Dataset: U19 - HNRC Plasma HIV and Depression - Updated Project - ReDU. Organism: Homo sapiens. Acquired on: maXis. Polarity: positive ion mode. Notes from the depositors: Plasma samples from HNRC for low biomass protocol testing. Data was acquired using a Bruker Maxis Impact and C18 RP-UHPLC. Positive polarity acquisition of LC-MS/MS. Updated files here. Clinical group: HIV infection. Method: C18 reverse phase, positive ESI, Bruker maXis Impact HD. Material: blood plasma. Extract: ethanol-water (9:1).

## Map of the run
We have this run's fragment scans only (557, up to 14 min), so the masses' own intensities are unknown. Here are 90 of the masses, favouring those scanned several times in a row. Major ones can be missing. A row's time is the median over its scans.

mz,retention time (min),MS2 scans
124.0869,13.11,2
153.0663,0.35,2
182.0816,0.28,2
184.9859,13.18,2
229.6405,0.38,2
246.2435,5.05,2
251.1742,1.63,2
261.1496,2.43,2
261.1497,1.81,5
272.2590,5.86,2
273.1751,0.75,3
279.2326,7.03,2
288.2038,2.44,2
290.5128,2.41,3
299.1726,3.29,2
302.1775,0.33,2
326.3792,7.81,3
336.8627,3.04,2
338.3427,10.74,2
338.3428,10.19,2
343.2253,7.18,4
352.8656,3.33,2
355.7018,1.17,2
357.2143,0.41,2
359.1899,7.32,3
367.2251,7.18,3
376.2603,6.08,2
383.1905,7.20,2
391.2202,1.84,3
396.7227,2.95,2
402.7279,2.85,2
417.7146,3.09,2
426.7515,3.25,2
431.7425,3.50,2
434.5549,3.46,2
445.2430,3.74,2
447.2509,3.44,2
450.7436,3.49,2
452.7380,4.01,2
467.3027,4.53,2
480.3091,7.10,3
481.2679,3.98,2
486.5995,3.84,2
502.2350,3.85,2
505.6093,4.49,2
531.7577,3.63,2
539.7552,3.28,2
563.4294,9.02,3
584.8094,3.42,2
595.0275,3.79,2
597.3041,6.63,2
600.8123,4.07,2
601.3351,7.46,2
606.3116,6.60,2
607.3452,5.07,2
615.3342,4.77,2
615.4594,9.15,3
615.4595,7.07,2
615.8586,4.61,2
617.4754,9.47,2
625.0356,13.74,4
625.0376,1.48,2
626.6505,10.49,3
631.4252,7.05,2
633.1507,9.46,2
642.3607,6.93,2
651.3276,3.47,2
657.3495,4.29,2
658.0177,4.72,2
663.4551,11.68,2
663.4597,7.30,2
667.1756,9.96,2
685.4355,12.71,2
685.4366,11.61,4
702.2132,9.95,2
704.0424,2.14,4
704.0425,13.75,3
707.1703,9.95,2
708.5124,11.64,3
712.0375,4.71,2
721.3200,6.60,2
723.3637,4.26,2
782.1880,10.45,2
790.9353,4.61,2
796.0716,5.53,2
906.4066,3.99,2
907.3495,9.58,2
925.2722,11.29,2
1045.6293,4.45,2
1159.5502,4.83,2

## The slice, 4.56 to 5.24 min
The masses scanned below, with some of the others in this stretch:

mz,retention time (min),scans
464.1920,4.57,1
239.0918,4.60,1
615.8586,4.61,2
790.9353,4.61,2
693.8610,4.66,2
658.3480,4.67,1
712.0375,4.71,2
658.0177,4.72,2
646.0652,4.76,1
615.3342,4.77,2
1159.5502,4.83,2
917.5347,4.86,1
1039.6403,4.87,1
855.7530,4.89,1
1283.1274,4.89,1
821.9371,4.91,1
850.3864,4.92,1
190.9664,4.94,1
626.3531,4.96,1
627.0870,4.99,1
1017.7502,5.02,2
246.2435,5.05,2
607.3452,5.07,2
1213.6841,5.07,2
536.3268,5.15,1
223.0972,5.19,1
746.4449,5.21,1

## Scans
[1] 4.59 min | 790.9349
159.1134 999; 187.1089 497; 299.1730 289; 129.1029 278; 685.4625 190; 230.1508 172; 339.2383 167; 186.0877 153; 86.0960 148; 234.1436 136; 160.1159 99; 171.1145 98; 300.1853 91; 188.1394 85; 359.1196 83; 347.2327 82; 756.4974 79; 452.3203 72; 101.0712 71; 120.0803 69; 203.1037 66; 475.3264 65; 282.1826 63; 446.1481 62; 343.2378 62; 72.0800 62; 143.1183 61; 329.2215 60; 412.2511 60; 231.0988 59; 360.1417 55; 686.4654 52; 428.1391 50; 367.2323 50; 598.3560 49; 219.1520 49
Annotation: Low-mass fragments fit 143.1183 C7H15N2O+, 129.1029 C6H13N2O+, 120.0803 C8H10N+, 101.0712 C4H9N2O+, 86.0960 C5H12N+, 72.0800 C4H10N+.

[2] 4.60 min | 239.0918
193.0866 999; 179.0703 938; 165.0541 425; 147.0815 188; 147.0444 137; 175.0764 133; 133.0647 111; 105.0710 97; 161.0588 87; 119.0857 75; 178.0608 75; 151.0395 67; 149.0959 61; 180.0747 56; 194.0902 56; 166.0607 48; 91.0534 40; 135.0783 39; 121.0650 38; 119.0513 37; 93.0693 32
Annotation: Likely formula C12H14O5 ([M+H]+, ion C12H15O5+).
Chance of each structure for C12H14O5 [M+H]+: 3-carboxy-4-methyl-5-propylene-2-furanpropanoic acid, CC=Cc1oc(CCC(=O)O)c(C(=O)O)c1C (0.35) | 3,4-dimethyl-5-carboxyethyl-2-furanacrylic acid, Cc1c(C=CC(=O)O)oc(CCC(=O)O)c1C (0.05) | something else (0.60)
Peak assignments: 193.0866 C11H13O3+ loss of CH2O2 | 179.0703 C10H11O3+ loss of C2H4O2 | 165.0541 C9H9O3+ loss of C3H6O2 | 161.0588 C10H9O2+ loss of C2H6O3 | 151.0395 C8H7O3+ loss of C4H8O2 | 149.0959 C10H13O+ loss of C2H2O4 | 147.0444 C9H7O2+ loss of C3H8O3 | 133.0647 C9H9O+ | 119.0857 C9H11+

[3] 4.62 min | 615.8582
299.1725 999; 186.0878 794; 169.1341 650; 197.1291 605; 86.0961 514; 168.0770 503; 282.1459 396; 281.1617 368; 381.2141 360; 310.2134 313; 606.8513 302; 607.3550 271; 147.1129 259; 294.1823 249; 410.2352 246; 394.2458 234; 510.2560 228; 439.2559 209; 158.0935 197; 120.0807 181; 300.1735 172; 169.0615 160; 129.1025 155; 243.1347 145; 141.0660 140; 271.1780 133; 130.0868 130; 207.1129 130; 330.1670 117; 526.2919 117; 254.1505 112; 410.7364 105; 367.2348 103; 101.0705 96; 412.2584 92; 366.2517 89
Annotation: Low-mass fragments fit 169.1341 C9H17N2O+, 147.1129 C6H15N2O2+, 141.0660 C6H9N2O2+, 130.0868 C6H12NO2+, 129.1025 C6H13N2O+, 120.0807 C8H10N+, 101.0705 C4H9N2O+, 86.0961 C5H12N+. Commonly read as 120.0807 (phenylalanine immonium), 86.0961 (leucine or isoleucine immonium), though other structures fit.

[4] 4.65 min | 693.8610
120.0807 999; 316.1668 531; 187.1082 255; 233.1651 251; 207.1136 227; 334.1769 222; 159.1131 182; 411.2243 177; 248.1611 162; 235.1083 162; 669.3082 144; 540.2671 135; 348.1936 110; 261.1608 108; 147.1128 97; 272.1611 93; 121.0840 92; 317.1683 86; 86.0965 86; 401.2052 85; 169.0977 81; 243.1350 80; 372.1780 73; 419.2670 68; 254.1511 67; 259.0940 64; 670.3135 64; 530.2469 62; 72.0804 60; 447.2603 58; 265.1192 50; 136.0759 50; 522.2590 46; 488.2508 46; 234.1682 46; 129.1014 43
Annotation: Low-mass fragments fit 147.1128 C6H15N2O2+, 136.0759 C8H10NO+, 120.0807 C8H10N+, 86.0965 C5H12N+, 72.0804 C4H10N+. Commonly read as 120.0807 (phenylalanine immonium), though other structures fit.

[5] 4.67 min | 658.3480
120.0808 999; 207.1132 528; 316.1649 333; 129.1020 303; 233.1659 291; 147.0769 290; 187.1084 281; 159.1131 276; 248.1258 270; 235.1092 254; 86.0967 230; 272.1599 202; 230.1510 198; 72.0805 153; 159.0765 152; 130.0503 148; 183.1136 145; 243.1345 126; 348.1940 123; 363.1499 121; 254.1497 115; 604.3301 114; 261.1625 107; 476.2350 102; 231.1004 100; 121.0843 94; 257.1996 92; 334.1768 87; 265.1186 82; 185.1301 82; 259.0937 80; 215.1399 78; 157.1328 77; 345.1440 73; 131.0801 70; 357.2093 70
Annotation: Low-mass fragments fit 159.1131 C7H15N2O2+, 159.0765 C6H11N2O3+, 130.0503 C5H8NO3+, 120.0808 C8H10N+, 86.0967 C5H12N+, 72.0805 C4H10N+. Commonly read as 120.0808 (phenylalanine immonium), 86.0967 (leucine or isoleucine immonium), though other structures fit.

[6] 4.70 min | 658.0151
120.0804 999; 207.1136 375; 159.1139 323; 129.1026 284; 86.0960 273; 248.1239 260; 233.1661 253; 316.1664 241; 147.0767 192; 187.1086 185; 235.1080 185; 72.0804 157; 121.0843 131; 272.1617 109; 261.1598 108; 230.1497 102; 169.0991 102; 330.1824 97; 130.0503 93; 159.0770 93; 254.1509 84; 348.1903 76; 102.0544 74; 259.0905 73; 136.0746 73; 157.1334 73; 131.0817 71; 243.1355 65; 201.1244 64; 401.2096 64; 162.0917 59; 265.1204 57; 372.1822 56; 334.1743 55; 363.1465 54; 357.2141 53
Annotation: Low-mass fragments fit 147.0767 C5H11N2O3+, 131.0817 C5H11N2O2+, 130.0503 C5H8NO3+, 129.1026 C6H13N2O+, 120.0804 C8H10N+, 102.0544 C4H8NO2+, 86.0960 C5H12N+, 72.0804 C4H10N+. Commonly read as 120.0804 (phenylalanine immonium), 86.0960 (leucine or isoleucine immonium), though other structures fit.

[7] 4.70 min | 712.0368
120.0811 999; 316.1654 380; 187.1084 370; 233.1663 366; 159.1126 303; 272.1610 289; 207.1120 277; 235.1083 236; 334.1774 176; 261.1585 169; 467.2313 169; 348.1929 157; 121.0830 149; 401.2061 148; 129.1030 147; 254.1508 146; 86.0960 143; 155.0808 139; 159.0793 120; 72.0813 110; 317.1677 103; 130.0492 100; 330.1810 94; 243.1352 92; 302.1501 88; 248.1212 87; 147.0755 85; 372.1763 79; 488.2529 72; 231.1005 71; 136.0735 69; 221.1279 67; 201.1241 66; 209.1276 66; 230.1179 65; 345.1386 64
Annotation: Low-mass fragments fit 130.0492 C5H8NO3+, 129.1030 C6H13N2O+, 120.0811 C8H10N+, 86.0960 C5H12N+, 72.0813 C4H10N+. Commonly read as 120.0811 (phenylalanine immonium), though other structures fit.

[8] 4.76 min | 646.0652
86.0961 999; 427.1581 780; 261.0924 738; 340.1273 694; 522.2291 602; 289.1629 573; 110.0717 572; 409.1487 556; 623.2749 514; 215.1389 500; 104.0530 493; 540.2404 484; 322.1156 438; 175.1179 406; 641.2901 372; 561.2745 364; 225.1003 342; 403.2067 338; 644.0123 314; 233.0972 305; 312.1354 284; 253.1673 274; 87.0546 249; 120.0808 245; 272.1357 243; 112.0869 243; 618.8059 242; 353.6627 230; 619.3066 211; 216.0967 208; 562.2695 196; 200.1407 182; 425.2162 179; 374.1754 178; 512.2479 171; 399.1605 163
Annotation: Low-mass fragments fit 120.0808 C8H10N+, 112.0869 C5H10N3+, 87.0546 C3H7N2O+, 86.0961 C5H12N+. Commonly read as 120.0808 (phenylalanine immonium), 86.0961 (leucine or isoleucine immonium), though other structures fit.

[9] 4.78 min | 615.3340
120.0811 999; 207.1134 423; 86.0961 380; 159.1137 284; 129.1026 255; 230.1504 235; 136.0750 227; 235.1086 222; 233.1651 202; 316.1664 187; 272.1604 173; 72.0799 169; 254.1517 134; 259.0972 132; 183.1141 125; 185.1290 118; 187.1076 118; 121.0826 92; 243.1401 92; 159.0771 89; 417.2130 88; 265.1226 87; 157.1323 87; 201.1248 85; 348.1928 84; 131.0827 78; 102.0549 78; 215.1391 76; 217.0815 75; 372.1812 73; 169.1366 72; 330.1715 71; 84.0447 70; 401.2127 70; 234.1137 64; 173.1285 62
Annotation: Low-mass fragments fit 173.1285 C8H17N2O2+, 129.1026 C6H13N2O+, 120.0811 C8H10N+, 102.0549 C4H8NO2+, 86.0961 C5H12N+, 84.0447 C4H6NO+. Commonly read as 120.0811 (phenylalanine immonium), 86.0961 (leucine or isoleucine immonium), though other structures fit.

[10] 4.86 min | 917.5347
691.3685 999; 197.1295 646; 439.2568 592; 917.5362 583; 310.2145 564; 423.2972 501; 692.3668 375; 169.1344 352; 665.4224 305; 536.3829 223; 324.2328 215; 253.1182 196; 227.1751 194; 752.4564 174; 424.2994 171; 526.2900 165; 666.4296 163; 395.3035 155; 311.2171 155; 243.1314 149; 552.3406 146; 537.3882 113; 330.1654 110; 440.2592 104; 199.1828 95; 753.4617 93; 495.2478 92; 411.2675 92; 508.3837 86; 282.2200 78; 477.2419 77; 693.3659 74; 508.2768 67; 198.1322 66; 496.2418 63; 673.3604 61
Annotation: Best ion formula, uncertain: C45H73N8O12+.
Peak assignments: 917.5362 precursor | 753.4617 C38H65N4O11+ | 673.3604 C37H53O11+ | 526.2900 C29H40N3O6+ | 330.1654 C14H24N3O6+ | 324.2328 C22H30NO+ | 253.1182 C12H17N2O4+ | 227.1751 C12H23N2O2+ | 169.1344 C9H17N2O+

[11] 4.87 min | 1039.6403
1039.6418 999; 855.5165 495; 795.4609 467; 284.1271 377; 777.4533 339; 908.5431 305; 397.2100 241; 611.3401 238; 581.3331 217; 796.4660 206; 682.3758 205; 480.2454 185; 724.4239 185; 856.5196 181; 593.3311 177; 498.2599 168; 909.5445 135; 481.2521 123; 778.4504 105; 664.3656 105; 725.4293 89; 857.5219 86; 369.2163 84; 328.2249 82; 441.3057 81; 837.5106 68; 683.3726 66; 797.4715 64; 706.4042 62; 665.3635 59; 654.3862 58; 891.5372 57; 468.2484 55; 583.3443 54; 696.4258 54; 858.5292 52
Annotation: Best ion formula, uncertain: C49H87N10O14+.
Peak assignments: 1039.6418 precursor | 778.4504 C40H64N3O12+ | 328.2249 C17H26N7+ | 284.1271 C17H18NO3+

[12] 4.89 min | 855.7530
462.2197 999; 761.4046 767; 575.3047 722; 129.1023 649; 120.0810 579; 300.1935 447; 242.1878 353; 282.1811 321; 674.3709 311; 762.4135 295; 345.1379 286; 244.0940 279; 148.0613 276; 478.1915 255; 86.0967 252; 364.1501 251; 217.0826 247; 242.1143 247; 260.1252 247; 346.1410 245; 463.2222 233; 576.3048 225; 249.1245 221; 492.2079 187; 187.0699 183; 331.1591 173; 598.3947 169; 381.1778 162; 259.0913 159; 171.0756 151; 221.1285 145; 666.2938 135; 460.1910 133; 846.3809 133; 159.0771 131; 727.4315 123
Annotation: Low-mass fragments fit 171.0756 C7H11N2O3+, 129.1023 C6H13N2O+, 120.0810 C8H10N+, 86.0967 C5H12N+. Commonly read as 120.0810 (phenylalanine immonium), 86.0967 (leucine or isoleucine immonium), though other structures fit.

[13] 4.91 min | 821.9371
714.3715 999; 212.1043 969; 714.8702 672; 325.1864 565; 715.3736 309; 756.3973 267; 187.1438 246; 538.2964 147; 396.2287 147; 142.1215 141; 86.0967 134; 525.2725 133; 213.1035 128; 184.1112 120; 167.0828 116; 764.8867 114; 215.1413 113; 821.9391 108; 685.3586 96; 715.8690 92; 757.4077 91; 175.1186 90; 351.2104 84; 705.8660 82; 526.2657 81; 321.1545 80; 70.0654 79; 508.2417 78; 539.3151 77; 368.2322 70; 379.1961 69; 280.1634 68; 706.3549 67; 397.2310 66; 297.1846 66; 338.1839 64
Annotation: Low-mass fragments fit 86.0967 C5H12N+, 70.0654 C4H8N+.

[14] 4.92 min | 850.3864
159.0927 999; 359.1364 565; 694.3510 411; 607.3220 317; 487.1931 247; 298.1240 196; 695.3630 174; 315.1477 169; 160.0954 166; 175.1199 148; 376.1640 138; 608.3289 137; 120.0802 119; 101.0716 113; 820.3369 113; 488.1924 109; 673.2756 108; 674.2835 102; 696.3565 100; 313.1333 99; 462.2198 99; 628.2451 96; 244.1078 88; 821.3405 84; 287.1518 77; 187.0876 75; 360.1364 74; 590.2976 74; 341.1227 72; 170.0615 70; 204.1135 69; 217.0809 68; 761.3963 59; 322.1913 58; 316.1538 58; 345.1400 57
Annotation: Low-mass fragments fit 120.0802 C8H10N+, 101.0716 C4H9N2O+.

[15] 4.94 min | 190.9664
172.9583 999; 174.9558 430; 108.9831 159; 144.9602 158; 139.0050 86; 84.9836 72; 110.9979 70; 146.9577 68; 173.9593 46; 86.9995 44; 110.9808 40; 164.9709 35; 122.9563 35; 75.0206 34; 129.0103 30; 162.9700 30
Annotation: Likely formula C7H4Cl2O2 ([M+H]+, ion C7H5Cl2O2+).

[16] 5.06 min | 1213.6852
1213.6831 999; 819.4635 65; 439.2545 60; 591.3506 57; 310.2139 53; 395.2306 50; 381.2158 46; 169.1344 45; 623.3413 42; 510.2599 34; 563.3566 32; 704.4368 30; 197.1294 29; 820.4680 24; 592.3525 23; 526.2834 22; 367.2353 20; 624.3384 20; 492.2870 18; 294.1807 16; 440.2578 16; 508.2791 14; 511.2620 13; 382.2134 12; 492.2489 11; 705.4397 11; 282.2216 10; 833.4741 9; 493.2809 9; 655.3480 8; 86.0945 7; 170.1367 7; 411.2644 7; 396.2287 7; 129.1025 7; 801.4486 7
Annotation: Low-mass fragments fit 169.1344 C9H17N2O+, 129.1025 C6H13N2O+.

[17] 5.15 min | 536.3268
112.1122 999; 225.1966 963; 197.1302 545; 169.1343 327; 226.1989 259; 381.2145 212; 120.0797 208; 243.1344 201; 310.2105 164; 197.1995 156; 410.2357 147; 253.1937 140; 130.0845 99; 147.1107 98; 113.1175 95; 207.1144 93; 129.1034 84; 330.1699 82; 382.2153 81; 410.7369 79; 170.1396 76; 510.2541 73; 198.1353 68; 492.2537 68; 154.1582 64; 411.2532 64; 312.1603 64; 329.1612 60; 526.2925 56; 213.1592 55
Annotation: Low-mass fragments fit 169.1343 C9H17N2O+, 154.1582 C10H20N+, 112.1122 C7H14N+.

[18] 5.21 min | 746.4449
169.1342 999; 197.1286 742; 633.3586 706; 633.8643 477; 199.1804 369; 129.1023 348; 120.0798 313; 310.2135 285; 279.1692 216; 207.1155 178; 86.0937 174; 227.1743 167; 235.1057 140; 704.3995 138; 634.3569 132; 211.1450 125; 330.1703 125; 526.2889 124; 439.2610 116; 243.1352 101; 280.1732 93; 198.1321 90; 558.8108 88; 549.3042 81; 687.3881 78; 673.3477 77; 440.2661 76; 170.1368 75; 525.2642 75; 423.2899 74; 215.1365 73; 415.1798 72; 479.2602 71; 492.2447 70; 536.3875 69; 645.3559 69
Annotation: Low-mass fragments fit 169.1342 C9H17N2O+, 129.1023 C6H13N2O+.

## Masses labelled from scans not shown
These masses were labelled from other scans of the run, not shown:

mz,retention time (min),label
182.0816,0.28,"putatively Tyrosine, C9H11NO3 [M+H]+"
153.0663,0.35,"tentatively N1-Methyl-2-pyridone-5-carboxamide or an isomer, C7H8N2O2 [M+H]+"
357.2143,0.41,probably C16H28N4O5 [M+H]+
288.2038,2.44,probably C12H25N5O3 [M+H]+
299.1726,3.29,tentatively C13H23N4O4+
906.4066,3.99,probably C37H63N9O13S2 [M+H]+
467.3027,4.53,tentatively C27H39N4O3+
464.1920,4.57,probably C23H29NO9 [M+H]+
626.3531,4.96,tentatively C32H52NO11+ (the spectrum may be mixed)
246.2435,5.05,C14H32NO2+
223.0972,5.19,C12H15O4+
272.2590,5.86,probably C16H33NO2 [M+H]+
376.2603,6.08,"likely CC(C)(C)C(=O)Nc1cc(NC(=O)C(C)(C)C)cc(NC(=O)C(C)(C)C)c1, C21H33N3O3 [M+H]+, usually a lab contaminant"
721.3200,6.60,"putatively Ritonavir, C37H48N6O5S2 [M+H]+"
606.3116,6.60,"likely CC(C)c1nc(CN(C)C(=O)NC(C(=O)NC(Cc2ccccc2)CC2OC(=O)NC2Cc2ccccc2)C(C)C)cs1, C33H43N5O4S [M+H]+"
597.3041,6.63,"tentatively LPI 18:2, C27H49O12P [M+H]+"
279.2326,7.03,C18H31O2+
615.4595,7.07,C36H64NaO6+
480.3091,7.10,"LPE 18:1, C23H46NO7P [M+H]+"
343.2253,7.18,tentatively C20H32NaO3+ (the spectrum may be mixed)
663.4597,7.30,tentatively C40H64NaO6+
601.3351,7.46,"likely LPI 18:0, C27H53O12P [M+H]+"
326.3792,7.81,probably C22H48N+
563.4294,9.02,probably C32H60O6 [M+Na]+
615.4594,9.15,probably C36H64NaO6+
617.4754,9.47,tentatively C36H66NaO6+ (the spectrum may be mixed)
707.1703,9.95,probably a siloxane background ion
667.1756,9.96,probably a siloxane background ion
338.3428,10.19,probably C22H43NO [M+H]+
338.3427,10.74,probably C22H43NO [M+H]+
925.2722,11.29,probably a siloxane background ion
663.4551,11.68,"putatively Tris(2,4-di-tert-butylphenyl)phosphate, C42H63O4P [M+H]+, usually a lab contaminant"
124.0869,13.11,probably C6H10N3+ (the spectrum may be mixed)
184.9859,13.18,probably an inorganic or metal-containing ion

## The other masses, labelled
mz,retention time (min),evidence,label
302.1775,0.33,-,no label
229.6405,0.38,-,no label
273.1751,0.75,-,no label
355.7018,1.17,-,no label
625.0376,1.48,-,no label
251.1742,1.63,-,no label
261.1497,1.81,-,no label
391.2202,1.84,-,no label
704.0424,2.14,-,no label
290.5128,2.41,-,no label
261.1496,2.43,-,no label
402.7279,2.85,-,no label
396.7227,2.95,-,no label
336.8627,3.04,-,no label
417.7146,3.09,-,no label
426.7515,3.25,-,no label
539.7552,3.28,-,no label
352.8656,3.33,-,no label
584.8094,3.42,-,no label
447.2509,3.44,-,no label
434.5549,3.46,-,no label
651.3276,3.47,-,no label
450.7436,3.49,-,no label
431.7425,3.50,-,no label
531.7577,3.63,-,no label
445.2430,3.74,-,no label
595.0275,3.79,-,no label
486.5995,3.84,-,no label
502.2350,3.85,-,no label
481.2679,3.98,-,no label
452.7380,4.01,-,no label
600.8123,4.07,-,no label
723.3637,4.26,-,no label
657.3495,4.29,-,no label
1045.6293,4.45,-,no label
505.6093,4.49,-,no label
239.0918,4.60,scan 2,probably C12H14O5 [M+H]+
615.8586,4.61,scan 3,no label
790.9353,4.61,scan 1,no label
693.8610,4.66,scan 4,no label
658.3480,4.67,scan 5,no label
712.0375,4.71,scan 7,no label
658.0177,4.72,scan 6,no label
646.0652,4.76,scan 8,no label
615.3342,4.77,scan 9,no label
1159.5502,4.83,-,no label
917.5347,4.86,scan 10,tentatively C45H73N8O12+
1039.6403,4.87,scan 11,tentatively C49H87N10O14+
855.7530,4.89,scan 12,no label
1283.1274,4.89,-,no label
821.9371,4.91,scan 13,no label
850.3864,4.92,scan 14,no label
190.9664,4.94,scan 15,probably C7H4Cl2O2 [M+H]+
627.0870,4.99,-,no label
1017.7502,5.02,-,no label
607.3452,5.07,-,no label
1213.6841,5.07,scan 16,no label
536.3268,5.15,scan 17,no label
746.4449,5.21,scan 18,no label
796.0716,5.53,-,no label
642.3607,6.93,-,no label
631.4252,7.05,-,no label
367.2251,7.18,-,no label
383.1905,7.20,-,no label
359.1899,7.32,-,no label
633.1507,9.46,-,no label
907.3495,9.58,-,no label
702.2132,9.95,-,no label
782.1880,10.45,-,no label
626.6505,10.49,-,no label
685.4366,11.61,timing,"probably [M+Na]+ of the molecule that gives 663.4551 (putatively Tris(2,4-di-tert-butylphenyl)phosphate), usually a lab contaminant"
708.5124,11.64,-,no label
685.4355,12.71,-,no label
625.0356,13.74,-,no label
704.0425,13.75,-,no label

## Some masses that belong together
- At 11.68 min, 2 masses probably come from one molecule, putatively Tris(2,4-di-tert-butylphenyl)phosphate (C42H63O4P), usually a lab contaminant: 663.4551 [M+H]+ and 685.4366 [M+Na]+.